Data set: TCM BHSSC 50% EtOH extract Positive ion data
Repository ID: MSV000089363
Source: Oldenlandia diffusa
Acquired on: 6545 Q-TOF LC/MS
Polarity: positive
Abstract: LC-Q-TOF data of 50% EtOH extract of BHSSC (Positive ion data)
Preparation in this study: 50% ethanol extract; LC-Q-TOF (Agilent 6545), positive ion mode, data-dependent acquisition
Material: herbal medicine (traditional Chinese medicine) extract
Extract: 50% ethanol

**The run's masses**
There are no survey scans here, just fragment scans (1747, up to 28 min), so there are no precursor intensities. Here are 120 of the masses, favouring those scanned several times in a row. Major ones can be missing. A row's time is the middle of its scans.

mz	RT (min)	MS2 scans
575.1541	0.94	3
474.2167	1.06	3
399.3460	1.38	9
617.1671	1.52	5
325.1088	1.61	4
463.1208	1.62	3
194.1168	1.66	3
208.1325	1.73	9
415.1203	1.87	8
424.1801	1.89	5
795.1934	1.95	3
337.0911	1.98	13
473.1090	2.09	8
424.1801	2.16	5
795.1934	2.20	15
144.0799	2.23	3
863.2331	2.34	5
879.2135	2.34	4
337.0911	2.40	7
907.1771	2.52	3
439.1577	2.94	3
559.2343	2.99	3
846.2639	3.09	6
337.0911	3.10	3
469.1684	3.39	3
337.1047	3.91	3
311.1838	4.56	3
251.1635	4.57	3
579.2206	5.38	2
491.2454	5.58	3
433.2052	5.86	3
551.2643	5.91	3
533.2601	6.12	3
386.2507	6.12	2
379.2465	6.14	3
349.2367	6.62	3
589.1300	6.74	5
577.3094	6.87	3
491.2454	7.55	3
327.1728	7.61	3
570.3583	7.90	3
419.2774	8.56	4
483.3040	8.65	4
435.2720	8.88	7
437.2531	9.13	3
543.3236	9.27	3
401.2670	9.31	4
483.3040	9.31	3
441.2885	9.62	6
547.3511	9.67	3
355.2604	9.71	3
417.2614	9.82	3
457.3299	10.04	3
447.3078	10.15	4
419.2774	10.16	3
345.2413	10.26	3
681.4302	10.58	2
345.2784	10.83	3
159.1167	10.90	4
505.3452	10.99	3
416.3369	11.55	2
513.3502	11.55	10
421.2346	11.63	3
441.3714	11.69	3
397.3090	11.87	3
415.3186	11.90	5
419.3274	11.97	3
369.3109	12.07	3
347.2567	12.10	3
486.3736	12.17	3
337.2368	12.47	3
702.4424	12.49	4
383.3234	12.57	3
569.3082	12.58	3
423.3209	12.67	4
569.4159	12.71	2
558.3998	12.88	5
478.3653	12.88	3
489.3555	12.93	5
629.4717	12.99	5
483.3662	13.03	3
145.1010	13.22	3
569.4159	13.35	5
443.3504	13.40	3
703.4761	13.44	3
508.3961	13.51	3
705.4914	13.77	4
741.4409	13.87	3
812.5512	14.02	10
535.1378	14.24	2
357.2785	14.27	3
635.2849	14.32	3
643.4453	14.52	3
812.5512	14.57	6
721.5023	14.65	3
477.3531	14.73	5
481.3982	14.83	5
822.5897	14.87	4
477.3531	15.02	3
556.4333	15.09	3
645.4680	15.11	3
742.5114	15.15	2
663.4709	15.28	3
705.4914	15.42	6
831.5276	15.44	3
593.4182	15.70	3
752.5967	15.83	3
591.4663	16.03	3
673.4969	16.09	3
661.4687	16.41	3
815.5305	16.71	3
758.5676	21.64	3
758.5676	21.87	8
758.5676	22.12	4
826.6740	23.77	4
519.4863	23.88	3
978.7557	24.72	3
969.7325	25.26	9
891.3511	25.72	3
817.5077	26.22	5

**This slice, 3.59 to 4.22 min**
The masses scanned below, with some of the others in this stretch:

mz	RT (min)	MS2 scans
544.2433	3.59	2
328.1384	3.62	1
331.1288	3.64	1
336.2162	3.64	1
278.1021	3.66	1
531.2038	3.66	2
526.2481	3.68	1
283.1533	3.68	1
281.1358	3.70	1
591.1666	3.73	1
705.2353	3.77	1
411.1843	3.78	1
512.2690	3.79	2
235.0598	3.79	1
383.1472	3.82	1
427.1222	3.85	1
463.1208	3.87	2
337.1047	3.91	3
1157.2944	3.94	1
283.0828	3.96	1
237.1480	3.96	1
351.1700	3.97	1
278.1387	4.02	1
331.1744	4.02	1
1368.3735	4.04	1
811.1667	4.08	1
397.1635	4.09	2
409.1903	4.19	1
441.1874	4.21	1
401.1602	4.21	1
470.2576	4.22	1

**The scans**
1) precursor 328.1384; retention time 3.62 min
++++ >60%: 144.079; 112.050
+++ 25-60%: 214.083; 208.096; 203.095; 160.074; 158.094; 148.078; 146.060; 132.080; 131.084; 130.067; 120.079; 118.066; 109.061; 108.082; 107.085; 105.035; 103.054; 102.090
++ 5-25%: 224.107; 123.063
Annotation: By mass alone: 108.082 C7H10N+, 103.054 C8H7+. Formula: undetermined. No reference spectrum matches.

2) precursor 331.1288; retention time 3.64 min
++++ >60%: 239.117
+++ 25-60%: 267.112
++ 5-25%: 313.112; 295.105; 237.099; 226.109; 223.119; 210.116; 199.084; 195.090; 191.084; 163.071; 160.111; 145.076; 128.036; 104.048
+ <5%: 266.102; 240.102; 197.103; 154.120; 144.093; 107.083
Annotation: Ion formula probably C17H19N2O5+.
Fragment ions:
104.048 C7H6N+
145.076 C9H9N2+
160.111 C11H14N+
163.071 C5H11N2O4+
191.084 C15H11+
195.090 C13H11N2+
199.084 C12H11N2O+
239.117 C15H15N2O+ (C2H4O4 lost)
266.102 C13H16NO5+ (C4H3N lost)
267.112 C16H15N2O2+ (CH2O2 + H2O lost)
295.105 C17H15N2O3+ (2 H2O lost)

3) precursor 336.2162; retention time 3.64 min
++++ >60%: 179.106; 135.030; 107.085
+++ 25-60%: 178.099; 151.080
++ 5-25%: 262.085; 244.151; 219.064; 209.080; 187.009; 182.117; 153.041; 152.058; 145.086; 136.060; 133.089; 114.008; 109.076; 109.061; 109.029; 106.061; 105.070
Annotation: Ion formula probably C19H30NO4+.
Fragment ions:
105.070 C8H9+
107.085 C8H11+
109.029 C6H5O2+
136.060 C4H10NO4+
145.086 C7H13O3+
179.106 C11H15O2+
182.117 C10H16NO2+
209.080 C11H13O4+

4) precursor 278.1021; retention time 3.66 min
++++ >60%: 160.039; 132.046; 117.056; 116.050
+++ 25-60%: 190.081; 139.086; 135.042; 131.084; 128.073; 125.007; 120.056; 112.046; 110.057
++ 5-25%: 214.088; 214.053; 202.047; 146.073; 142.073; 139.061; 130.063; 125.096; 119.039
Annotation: Likely formula C14H15NO5 ([M+H]+, ion C14H16NO5+).

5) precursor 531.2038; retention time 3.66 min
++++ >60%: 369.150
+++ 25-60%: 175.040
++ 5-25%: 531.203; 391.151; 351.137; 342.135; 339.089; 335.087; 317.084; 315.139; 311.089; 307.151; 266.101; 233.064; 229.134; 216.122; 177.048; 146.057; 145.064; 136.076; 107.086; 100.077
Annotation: Neutral losses: C6H10O5 to 369.150. By mass alone: 136.076 C8H10NO+, 107.086 C8H11+. Possible markers: 136.076 (tyrosine immonium). Formula: undetermined. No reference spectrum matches.

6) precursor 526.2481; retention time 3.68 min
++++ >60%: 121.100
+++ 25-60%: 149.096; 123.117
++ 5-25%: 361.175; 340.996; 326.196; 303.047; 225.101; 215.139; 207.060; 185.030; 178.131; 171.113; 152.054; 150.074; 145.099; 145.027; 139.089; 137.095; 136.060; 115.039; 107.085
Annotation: Ion formula probably C22H40NO13+.
Fragment ions:
107.085 C8H11+
115.039 C5H7O3+
123.117 C9H15+
137.095 C9H13O+
145.027 C9H5O2+
149.096 C10H13O+
150.074 C5H12NO4+
152.054 C4H10NO5+
185.030 C4H9O8+
326.196 C17H28NO5+

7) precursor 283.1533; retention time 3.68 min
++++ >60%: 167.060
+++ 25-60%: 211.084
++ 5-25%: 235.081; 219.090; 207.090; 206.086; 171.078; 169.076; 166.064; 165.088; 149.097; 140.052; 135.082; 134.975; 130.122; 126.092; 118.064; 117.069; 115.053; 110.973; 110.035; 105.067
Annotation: By mass alone: 126.092 C7H12NO+. Formula: undetermined. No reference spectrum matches.

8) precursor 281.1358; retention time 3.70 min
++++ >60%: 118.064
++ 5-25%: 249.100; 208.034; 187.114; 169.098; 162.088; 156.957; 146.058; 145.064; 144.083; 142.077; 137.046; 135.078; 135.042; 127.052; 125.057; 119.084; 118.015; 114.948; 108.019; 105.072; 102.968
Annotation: Ion formula probably C15H21O5+. This spectrum alone may not be enough to confirm it. Some main peaks are unassigned, so the spectrum may be mixed.

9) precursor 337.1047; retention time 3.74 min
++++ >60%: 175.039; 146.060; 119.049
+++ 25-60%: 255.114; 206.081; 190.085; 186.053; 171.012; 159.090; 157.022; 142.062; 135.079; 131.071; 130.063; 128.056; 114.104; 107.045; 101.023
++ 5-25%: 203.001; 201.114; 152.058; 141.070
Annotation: By mass alone: 141.070 C11H9+, 101.023 C4H5O3+. Formula: undetermined. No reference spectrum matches.

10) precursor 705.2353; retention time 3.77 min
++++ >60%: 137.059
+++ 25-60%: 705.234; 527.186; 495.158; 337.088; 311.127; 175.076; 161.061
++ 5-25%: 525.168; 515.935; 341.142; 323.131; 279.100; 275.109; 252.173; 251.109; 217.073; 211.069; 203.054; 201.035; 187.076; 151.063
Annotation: Tentatively COc1cc(C2Oc3c(OC)cc(C=CCOC4OC(CO)C(O)C(O)C4O)cc3C2CO)ccc1OC1OC(CO)C(O)C(O)C1O or a related isomer (C32H42O16, [M+Na]+). Likely class: 2-arylbenzofuran flavonoids.
Candidates for C32H42O16 [M+Na]+, with the chance of each:
COc1cc(C2Oc3c(OC)cc(C=CCOC4OC(CO)C(O)C(O)C4O)cc3C2CO)ccc1OC1OC(CO)C(O)C(O)C1O: 18%
COc1ccc(C2Oc3c(OC)cc(C=CCOC4OC(CO)C(O)C(O)C4O)cc3C2CO)cc1OC1OC(CO)C(O)C(O)C1O: 5%
COc1cc(C2Oc3c(OC)cc(C=CCOC4OC(CO)C(O)C(O)C4O)cc3C2COC2OC(CO)C(O)C(O)C2O)ccc1O (in silico): 3%
something else: 74%
Fragment ions:
137.059 C8H9O2+
175.076 C11H11O2+
187.076 C12H11O2+
201.035 C6H10NaO6+
203.054 C8H11O6+
341.142 C13H25O10+
495.158 C25H28NaO9+
525.168 C26H30NaO10+
705.234 precursor

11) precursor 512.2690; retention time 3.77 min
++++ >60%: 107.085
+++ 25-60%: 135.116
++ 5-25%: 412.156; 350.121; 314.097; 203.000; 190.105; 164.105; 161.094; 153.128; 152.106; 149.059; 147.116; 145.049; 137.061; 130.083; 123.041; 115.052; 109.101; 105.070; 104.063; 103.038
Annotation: By mass alone: 153.128 C10H17O+, 135.116 C10H15+, 109.101 C8H13+, 107.085 C8H11+, 105.070 C8H9+, 103.038 C4H7O3+. Formula: undetermined. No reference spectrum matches.

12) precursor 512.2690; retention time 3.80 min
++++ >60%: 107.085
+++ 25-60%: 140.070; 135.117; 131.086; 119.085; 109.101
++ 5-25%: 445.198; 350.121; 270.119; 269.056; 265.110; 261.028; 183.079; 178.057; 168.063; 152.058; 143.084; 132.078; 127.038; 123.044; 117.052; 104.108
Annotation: By mass alone: 135.117 C10H15+, 109.101 C8H13+, 107.085 C8H11+, 104.108 C5H14NO+. Formula: undetermined. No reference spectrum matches.

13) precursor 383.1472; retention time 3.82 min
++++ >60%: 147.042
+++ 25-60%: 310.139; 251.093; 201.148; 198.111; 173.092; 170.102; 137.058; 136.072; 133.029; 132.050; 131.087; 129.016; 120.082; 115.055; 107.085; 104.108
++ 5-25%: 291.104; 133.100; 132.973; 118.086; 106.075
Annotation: By mass alone: 118.086 C5H12NO2+, 104.108 C5H14NO+. Possible markers: 104.108 (choline). Formula: undetermined. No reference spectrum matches.

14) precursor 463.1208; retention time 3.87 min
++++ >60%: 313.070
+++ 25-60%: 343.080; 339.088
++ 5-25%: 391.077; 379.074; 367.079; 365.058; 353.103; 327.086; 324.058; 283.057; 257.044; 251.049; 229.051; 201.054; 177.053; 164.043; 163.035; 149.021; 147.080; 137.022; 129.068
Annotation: Composition C22H23O11+; not identified further.
Fragment ions:
129.068 C10H9+
137.022 C7H5O3+
147.080 C10H11O+
177.053 C10H9O3+
201.054 C12H9O3+
229.051 C13H9O4+
257.044 C14H9O5+
283.057 C16H11O5+
313.070 C17H13O6+
327.086 C18H15O6+
343.080 C18H15O7+
353.103 C20H17O6+
367.079 C20H15O7+
391.077 C22H15O7+

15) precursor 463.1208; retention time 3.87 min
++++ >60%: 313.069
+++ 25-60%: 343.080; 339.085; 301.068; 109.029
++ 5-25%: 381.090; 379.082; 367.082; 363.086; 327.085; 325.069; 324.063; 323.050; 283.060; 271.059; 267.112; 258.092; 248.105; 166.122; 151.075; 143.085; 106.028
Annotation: Composition C22H23O11+; not identified further.
Fragment ions:
109.029 C6H5O2+
143.085 C11H11+
151.075 C9H11O2+
271.059 C15H11O5+
283.060 C16H11O5+
301.068 C16H13O6+
313.069 C17H13O6+
325.069 C18H13O6+
327.085 C18H15O6+
339.085 C19H15O6+
343.080 C18H15O7+
363.086 C21H15O6+
367.082 C20H15O7+
379.082 C21H15O7+

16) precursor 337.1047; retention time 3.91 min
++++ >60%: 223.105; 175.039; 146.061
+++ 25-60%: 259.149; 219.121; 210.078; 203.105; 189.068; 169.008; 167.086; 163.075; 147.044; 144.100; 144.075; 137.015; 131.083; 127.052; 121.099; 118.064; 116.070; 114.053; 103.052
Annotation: By mass alone: 144.075 C5H10N3O2+, 116.070 C5H10NO2+. Formula: undetermined. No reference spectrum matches.

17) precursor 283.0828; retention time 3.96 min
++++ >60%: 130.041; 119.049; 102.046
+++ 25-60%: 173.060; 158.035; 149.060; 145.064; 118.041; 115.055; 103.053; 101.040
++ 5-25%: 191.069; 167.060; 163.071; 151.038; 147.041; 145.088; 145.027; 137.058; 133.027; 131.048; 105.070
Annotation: By mass alone: 105.070 C8H9+. Candidate ion formulas, none certain: C14H11N4O3+, score 0.47. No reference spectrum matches.

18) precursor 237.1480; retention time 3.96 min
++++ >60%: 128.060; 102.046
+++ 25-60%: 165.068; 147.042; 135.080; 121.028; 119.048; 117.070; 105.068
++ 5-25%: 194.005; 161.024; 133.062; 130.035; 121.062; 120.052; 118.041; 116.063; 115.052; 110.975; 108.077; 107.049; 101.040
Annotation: Likely formula C14H20O3 ([M+H]+, ion C14H21O3+).
Fragment ions:
105.068 C8H9+
107.049 C7H7O+
117.070 C9H9+
119.048 C8H7O+
121.028 C7H5O2+
135.080 C9H11O+

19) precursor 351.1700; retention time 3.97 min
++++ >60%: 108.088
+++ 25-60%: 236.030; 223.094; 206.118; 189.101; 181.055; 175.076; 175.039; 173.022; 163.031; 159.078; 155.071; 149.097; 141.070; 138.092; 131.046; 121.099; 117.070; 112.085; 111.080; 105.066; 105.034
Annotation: By mass alone: 141.070 C11H9+, 138.092 C8H12NO+, 117.070 C9H9+. Formula: undetermined. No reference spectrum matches.

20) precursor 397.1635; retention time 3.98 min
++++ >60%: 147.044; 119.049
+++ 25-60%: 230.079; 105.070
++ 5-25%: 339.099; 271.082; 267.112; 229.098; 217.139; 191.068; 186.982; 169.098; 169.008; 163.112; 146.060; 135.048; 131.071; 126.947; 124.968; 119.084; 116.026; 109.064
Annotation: Ion formula probably C23H25O6+.
Fragment ions:
105.070 C8H9+
109.064 C7H9O+
119.049 C8H7O+
119.084 C9H11+
147.044 C9H7O2+
163.112 C11H15O+
191.068 C11H11O3+

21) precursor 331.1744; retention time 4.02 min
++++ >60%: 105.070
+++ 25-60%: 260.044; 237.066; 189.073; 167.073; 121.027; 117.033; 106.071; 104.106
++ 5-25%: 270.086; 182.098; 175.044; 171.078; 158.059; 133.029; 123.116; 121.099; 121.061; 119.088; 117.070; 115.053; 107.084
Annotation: By mass alone: 123.116 C9H15+, 117.070 C9H9+, 105.070 C8H9+, 104.106 C5H14NO+. Possible markers: 104.106 (choline). Formula: undetermined. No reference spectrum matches.

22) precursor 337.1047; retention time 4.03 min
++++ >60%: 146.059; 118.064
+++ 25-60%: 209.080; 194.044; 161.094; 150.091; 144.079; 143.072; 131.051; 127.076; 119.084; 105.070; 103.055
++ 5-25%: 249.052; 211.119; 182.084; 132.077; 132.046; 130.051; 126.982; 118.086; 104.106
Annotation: By mass alone: 127.076 C7H11O2+, 118.086 C5H12NO2+, 105.070 C8H9+, 104.106 C5H14NO+. Possible markers: 104.106 (choline). Formula: undetermined. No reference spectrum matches.

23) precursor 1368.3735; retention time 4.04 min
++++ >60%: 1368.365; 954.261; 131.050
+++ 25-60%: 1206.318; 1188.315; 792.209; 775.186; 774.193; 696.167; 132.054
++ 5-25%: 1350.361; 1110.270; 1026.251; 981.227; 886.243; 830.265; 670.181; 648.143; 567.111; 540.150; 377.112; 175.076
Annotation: Neutral losses: H2O to 1350.361, C6H10O5 to 1206.318, C6H12O6 to 1188.315. Formula: undetermined. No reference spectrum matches.

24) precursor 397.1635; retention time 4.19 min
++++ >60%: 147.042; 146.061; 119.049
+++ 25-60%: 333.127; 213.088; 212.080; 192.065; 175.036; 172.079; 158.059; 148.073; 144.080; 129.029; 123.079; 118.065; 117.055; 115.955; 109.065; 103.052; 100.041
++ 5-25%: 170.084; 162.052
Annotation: By mass alone: 118.065 C8H8N+. Candidate ion formulas, none certain: C15H29N2O8S+, score 0.14. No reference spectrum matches.

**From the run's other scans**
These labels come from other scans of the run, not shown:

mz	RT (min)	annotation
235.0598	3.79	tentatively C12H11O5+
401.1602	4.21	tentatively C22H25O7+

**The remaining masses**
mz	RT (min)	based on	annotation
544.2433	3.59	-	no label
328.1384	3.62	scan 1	no label
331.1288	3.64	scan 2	tentatively C17H19N2O5+
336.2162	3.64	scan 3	tentatively C19H30NO4+
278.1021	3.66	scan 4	probably C14H15NO5 [M+H]+
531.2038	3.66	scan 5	no label
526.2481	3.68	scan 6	tentatively C22H40NO13+
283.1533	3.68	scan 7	no label
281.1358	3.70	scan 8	tentatively C15H21O5+ (the spectrum may be mixed)
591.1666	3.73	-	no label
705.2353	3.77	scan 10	tentatively COc1cc(C2Oc3c(OC)cc(C=CCOC4OC(CO)C(O)C(O)C4O)cc3C2CO)ccc1OC1OC(CO)C(O)C(O)C1O or an isomer, C32H42O16 [M+Na]+
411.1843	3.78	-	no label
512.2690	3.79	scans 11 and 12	no label
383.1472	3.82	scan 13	no label
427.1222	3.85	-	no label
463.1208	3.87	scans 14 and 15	C22H23O11+
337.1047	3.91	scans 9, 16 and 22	no label
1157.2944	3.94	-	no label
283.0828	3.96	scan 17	no label
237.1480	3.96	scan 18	probably C14H20O3 [M+H]+
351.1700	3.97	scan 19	no label
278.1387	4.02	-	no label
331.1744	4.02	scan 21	no label
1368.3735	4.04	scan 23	no label
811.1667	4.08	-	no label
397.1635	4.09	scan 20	tentatively C23H25O6+
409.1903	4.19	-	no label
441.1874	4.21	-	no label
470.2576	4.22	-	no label